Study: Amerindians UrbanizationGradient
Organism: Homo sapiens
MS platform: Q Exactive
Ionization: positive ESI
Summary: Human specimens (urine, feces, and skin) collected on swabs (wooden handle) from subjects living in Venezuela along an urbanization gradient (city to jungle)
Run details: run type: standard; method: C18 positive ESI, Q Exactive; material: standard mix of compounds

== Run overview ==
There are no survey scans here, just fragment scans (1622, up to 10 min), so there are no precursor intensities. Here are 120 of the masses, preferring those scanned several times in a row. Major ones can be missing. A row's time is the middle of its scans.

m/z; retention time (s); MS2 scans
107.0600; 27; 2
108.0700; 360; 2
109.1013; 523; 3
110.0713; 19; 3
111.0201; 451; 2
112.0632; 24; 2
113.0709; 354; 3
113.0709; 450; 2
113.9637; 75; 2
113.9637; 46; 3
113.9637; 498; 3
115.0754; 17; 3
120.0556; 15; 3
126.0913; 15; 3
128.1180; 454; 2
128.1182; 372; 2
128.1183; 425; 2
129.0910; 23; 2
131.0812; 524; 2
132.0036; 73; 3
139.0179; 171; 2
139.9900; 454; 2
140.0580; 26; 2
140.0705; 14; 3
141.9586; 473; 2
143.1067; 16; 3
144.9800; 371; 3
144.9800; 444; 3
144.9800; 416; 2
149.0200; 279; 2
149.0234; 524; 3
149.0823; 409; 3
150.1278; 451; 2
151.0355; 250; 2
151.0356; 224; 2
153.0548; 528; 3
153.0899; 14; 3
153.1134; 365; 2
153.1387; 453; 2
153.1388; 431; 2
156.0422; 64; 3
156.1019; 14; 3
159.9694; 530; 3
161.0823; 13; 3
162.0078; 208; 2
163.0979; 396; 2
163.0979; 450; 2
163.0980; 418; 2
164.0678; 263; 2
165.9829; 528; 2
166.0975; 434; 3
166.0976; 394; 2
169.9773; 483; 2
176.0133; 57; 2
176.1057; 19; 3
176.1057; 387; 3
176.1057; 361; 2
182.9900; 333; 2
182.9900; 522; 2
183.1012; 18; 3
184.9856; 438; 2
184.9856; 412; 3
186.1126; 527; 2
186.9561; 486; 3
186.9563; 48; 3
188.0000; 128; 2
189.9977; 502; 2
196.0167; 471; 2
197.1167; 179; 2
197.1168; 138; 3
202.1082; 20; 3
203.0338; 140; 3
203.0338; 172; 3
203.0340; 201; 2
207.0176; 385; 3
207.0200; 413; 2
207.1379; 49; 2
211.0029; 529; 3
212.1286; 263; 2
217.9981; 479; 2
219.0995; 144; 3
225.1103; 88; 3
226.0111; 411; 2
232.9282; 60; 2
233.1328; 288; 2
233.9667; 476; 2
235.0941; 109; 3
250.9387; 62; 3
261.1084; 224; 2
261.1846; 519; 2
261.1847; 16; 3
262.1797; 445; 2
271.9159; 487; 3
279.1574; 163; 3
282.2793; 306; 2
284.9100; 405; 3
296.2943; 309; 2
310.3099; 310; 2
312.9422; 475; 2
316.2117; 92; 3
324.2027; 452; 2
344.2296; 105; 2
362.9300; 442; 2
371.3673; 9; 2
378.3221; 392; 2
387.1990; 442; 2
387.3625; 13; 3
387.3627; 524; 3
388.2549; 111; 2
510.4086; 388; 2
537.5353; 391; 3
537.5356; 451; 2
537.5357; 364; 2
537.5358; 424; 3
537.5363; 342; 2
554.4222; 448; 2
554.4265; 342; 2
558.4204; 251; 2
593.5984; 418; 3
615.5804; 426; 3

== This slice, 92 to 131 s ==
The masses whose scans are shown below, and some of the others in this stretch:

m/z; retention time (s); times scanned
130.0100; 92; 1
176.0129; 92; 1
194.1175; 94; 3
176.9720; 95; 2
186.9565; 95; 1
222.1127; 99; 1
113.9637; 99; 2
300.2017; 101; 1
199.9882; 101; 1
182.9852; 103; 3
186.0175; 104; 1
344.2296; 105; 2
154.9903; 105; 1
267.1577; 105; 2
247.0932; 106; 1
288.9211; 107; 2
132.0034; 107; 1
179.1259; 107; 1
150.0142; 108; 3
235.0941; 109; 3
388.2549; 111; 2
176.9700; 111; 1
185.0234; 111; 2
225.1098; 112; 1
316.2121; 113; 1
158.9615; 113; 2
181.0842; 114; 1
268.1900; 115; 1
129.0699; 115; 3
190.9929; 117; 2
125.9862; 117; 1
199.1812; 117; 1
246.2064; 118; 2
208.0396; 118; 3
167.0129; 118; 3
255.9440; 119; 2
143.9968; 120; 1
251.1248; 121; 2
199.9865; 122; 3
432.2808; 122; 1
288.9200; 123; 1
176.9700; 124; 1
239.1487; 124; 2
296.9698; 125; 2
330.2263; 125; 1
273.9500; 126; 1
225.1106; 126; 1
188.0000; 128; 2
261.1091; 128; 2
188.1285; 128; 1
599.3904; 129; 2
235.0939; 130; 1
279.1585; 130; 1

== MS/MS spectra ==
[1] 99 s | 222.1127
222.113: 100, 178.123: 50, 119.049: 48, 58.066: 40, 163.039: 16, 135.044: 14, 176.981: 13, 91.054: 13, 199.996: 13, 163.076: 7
Precursor loses CO2 to 178.123, C3H9N to 163.039. Best ion formula, uncertain: C12H16NO3+. (p = 0.77)

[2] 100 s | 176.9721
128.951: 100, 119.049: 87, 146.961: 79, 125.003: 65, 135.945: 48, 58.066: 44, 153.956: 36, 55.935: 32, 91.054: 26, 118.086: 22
Likely inorganic or metal-containing ion. (p = 0.80)

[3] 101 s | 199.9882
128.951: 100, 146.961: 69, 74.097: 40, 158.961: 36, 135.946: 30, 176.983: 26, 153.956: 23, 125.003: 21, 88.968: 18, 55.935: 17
Likely inorganic or metal-containing ion. (p = 0.80)

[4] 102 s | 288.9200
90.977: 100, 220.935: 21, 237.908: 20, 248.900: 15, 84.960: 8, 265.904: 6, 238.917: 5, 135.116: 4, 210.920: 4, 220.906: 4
Likely inorganic or metal-containing ion. (p = 0.80)

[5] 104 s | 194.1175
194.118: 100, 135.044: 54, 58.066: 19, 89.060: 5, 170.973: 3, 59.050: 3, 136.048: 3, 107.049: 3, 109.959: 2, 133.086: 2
Precursor loses C3H9N to 135.044. [M]+ of C11H16NO2; best candidate, uncertain: (4-carboxyphenyl)methyl-trimethylazanium, C[N+](C)(C)Cc1ccc(C(=O)O)cc1. (p = 0.56).
Candidates for C11H16NO2 [M]+, with the chance of each: (4-carboxyphenyl)methyl-trimethylazanium, C[N+](C)(C)Cc1ccc(C(=O)O)cc1, p=0.56; (3-carboxyphenyl)methyl-trimethylazanium, C[N+](C)(C)Cc1cccc(C(=O)O)c1, p=0.06; something else, p=0.38

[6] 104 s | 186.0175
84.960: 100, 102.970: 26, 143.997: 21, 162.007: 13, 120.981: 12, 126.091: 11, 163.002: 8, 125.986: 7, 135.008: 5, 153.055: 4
Likely calcium adduct ion: CaC4H8N3O3+. (p = 0.61)

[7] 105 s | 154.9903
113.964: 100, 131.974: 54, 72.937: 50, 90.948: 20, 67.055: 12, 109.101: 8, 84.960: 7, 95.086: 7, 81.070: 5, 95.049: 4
Likely inorganic or metal-containing ion. (p = 0.80)

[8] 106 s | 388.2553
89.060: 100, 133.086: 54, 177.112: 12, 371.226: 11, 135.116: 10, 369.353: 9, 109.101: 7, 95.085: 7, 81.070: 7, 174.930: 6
Likely Octaethylene glycol, OCCOCCOCCOCCOCCOCCOCCOCCO (C16H34O9, [M+NH4]+). (p = 0.88). Class: Organooxygen compounds.
Candidates for C16H34O9 [M+NH4]+, with the chance of each: Octaethylene glycol, OCCOCCOCCOCCOCCOCCOCCOCCO, p=0.88; something else, p=0.12

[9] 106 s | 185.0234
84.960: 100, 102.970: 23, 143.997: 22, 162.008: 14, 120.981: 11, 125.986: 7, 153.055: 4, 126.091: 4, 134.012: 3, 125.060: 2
Likely calcium adduct ion: CaC5H9N2O3+. (p = 0.93)

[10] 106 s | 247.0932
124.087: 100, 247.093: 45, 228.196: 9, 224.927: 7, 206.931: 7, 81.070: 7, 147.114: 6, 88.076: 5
Fragments with one fitting formula: 88.076 C4H10NO+, 81.070 C6H9+.

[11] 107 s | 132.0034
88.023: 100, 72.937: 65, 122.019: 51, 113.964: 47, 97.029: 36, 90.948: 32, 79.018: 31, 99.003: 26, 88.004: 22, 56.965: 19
Unassigned.

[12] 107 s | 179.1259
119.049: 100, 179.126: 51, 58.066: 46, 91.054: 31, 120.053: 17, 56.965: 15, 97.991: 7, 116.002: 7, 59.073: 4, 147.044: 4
Ion formula C11H16NO+; adduct and structure open. What was isolated is the M+1 isotope of that ion. (p = 0.98)

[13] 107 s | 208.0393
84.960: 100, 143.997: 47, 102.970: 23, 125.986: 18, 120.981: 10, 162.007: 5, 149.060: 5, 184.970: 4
Likely calcium adduct ion: CaC7H10N3O2+. (p = 0.80)

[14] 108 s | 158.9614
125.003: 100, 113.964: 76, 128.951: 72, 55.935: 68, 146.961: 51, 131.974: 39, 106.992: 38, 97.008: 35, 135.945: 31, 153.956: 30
Likely salt cluster ion. (p = 0.80)

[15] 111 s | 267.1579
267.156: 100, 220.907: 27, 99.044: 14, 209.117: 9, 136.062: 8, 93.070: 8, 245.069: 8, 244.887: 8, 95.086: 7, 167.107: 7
Fragments with one fitting formula: 95.086 C7H11+, 93.070 C7H9+.

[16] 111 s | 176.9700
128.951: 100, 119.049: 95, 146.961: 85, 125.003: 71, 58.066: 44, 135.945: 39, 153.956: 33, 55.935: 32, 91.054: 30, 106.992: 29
Not annotated.

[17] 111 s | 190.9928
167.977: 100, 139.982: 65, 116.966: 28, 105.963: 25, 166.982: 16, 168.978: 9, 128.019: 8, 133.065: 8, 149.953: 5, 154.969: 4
Likely inorganic or metal-containing ion. (p = 0.80)

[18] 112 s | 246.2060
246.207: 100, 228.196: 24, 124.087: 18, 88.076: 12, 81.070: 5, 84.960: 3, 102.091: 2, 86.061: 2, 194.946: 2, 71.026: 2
Precursor loses H2O to 228.196. Best ion formula, uncertain: C13H28NO3+. (p = 0.87)

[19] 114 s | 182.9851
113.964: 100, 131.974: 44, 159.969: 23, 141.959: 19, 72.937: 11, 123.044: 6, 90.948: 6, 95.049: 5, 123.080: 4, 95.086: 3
Likely inorganic or metal-containing ion. (p = 0.80)

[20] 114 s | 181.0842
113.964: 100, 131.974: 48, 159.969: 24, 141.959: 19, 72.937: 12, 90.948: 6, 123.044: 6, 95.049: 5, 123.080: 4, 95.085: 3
Likely inorganic or metal-containing ion. (p = 0.80)

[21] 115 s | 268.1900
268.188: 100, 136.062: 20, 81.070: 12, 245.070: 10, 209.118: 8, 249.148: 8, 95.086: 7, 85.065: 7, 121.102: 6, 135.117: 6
Best ion formula, uncertain: C13H27NNaO3+. This ion alone may not settle the call.

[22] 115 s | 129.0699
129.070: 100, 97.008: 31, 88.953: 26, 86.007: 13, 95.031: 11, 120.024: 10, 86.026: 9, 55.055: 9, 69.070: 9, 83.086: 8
Best ion formula, uncertain: C10H9+.

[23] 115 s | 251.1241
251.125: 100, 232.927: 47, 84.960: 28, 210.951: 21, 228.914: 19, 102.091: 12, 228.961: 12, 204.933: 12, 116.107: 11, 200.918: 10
No annotation.

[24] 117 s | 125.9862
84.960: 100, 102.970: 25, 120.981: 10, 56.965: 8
Likely calcium adduct ion: CaC3H4NO2+. (p = 0.65)

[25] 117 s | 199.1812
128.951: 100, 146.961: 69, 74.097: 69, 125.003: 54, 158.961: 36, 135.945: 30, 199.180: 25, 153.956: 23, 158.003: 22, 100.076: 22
Best ion formula, uncertain: C11H23N2O+. A better scan would help confirm this. Some main peaks are unassigned, so the spectrum may be mixed.

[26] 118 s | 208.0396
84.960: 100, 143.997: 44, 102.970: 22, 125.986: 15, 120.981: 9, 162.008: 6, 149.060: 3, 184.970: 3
Likely calcium adduct ion: CaC7H10N3O2+. (p = 0.80)

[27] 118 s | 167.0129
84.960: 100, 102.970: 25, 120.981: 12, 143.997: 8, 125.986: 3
Likely inorganic or metal-containing ion. (p = 0.80)

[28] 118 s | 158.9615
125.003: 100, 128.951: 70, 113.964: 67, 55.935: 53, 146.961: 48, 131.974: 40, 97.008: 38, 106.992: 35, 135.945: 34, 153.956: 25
Likely salt cluster ion. (p = 0.80)

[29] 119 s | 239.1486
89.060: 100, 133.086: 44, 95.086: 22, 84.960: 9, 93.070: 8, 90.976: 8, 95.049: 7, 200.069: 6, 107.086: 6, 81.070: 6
Likely pentaethylene glycol, OCCOCCOCCOCCOCCO (C10H22O6, [M+H]+). (p = 0.86). Class: Organooxygen compounds.
Candidates for C10H22O6 [M+H]+, with the chance of each: pentaethylene glycol, OCCOCCOCCOCCOCCO, p=0.86; something else, p=0.14

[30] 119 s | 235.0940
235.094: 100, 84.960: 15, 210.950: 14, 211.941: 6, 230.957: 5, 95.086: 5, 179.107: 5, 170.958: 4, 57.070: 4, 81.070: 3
Best ion formula, uncertain: C11H16NaO4+. This ion alone may not settle the call.

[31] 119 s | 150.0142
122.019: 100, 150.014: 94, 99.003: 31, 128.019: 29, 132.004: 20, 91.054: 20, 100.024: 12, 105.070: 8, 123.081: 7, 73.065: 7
Precursor loses H2O to 132.004, CO to 122.019.

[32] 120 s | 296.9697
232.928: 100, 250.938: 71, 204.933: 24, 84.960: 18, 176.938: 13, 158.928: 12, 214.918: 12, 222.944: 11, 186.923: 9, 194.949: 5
Likely inorganic or metal-containing ion. (p = 0.80)

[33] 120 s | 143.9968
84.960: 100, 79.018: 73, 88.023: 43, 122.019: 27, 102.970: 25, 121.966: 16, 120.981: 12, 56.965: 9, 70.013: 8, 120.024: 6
Likely inorganic or metal-containing ion. A better scan would help confirm this. (p = 0.77)

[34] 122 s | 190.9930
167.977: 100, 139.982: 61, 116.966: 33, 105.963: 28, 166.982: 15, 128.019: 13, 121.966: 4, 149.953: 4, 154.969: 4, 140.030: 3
Likely inorganic or metal-containing ion. (p = 0.80)

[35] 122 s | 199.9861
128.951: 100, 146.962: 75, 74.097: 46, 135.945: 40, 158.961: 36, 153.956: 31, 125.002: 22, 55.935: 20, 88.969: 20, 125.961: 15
Likely inorganic or metal-containing ion. (p = 0.80)

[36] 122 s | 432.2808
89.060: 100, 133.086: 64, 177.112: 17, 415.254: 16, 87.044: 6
Precursor loses NH3 to 415.254. Likely Nonaethylene glycol, OCCOCCOCCOCCOCCOCCOCCOCCOCCO (C18H38O10, [M+NH4]+). (p = 0.88).
Candidates for C18H38O10 [M+NH4]+, with the chance of each: Nonaethylene glycol, OCCOCCOCCOCCOCCOCCOCCOCCOCCO, p=0.88; something else, p=0.12

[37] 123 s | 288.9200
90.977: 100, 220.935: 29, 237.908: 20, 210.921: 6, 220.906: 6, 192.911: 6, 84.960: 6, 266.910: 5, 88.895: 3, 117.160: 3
Likely inorganic or metal-containing ion. (p = 0.80)

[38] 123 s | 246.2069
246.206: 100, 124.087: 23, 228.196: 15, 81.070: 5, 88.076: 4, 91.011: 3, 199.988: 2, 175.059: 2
Precursor loses H2O to 228.196. Best ion formula, uncertain: C13H28NO3+.

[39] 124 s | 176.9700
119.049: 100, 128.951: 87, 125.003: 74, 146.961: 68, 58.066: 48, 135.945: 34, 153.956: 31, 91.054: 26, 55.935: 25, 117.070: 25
Unknown.

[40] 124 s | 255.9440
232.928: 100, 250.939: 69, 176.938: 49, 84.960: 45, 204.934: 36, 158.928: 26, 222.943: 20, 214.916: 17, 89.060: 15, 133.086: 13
Likely inorganic or metal-containing ion. (p = 0.80)

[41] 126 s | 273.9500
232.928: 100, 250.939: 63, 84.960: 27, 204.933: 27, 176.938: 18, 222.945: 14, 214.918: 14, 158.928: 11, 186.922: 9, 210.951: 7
Likely inorganic or metal-containing ion. (p = 0.80)

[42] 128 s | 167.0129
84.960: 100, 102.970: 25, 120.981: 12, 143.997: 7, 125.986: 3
Likely calcium adduct ion: CaC5H7N2O2+. (p = 0.89)

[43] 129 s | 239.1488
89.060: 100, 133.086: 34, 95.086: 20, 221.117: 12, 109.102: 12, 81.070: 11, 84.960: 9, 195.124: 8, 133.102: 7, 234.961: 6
Likely pentaethylene glycol, OCCOCCOCCOCCOCCO (C10H22O6, [M+H]+). (p = 0.72).
Candidates for C10H22O6 [M+H]+, with the chance of each: pentaethylene glycol, OCCOCCOCCOCCOCCO, p=0.72; something else, p=0.28

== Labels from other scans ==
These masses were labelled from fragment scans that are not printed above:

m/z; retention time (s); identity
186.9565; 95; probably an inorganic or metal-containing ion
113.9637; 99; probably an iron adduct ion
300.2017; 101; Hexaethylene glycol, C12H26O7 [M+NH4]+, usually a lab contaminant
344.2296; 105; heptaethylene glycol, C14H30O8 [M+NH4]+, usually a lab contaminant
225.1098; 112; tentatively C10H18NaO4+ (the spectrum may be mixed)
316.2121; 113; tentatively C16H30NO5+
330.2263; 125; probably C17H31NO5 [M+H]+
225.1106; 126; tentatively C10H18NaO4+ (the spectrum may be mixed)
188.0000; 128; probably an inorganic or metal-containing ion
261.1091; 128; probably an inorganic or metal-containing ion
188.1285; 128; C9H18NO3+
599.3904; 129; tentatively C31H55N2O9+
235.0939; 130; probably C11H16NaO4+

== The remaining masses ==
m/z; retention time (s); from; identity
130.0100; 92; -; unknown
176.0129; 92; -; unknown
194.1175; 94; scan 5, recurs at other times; tentatively (4-carboxyphenyl)methyl-trimethylazanium, C11H16NO2 [M]+, usually a lab contaminant (perhaps background, or a peak's tail)
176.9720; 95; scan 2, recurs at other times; probably an inorganic or metal-containing ion (perhaps background, or a peak's tail)
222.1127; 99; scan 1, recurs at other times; tentatively C12H16NO3+ (perhaps background, or a peak's tail)
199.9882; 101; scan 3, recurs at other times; probably an inorganic or metal-containing ion (perhaps background, or a peak's tail)
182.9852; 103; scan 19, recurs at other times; probably an inorganic or metal-containing ion (perhaps background, or a peak's tail)
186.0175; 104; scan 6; probably a calcium adduct ion
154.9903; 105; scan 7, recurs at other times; probably an inorganic or metal-containing ion (perhaps background, or a peak's tail)
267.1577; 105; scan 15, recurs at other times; unknown (perhaps background, or a peak's tail)
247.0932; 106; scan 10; unknown
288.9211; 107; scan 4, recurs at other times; probably an inorganic or metal-containing ion (perhaps background, or a peak's tail)
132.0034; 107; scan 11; unknown
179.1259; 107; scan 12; perhaps an isotope peak of C11H16NO+
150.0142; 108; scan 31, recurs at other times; unknown (perhaps background, or a peak's tail)
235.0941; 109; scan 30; tentatively C11H16NaO4+
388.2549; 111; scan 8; likely Octaethylene glycol, C16H34O9 [M+NH4]+, usually a lab contaminant
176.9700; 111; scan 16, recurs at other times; unknown (perhaps background, or a peak's tail)
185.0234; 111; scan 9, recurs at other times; probably a calcium adduct ion (perhaps background, or a peak's tail)
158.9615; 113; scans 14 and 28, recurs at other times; probably a salt cluster ion (perhaps background, or a peak's tail)
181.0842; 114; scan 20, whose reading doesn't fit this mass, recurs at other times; unknown (perhaps background, or a peak's tail)
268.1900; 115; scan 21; tentatively C13H27NNaO3+
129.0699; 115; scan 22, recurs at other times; tentatively C10H9+ (perhaps background, or a peak's tail)
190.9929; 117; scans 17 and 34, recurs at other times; probably an inorganic or metal-containing ion (perhaps background, or a peak's tail)
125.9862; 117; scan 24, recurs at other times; probably a calcium adduct ion (perhaps background, or a peak's tail)
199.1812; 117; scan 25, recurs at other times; tentatively C11H23N2O+ (the spectrum may be mixed) (perhaps background, or a peak's tail)
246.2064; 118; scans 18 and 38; tentatively C13H28NO3+
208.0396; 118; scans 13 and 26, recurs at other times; probably a calcium adduct ion (perhaps background, or a peak's tail)
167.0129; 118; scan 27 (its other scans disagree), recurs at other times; probably an inorganic or metal-containing ion (perhaps background, or a peak's tail)
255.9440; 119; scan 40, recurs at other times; probably an inorganic or metal-containing ion (perhaps background, or a peak's tail)
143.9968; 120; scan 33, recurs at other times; probably an inorganic or metal-containing ion (perhaps background, or a peak's tail)
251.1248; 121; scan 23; unknown
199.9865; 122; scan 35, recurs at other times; probably an inorganic or metal-containing ion (perhaps background, or a peak's tail)
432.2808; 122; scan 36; likely Nonaethylene glycol, C18H38O10 [M+NH4]+, usually a lab contaminant
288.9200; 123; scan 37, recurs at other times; probably an inorganic or metal-containing ion (perhaps background, or a peak's tail)
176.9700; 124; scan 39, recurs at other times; unknown (perhaps background, or a peak's tail)
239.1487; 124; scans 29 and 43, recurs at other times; likely pentaethylene glycol, C10H22O6 [M+H]+, usually a lab contaminant (perhaps background, or a peak's tail)
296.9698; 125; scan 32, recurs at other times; probably an inorganic or metal-containing ion (perhaps background, or a peak's tail)
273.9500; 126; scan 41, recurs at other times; probably an inorganic or metal-containing ion (perhaps background, or a peak's tail)
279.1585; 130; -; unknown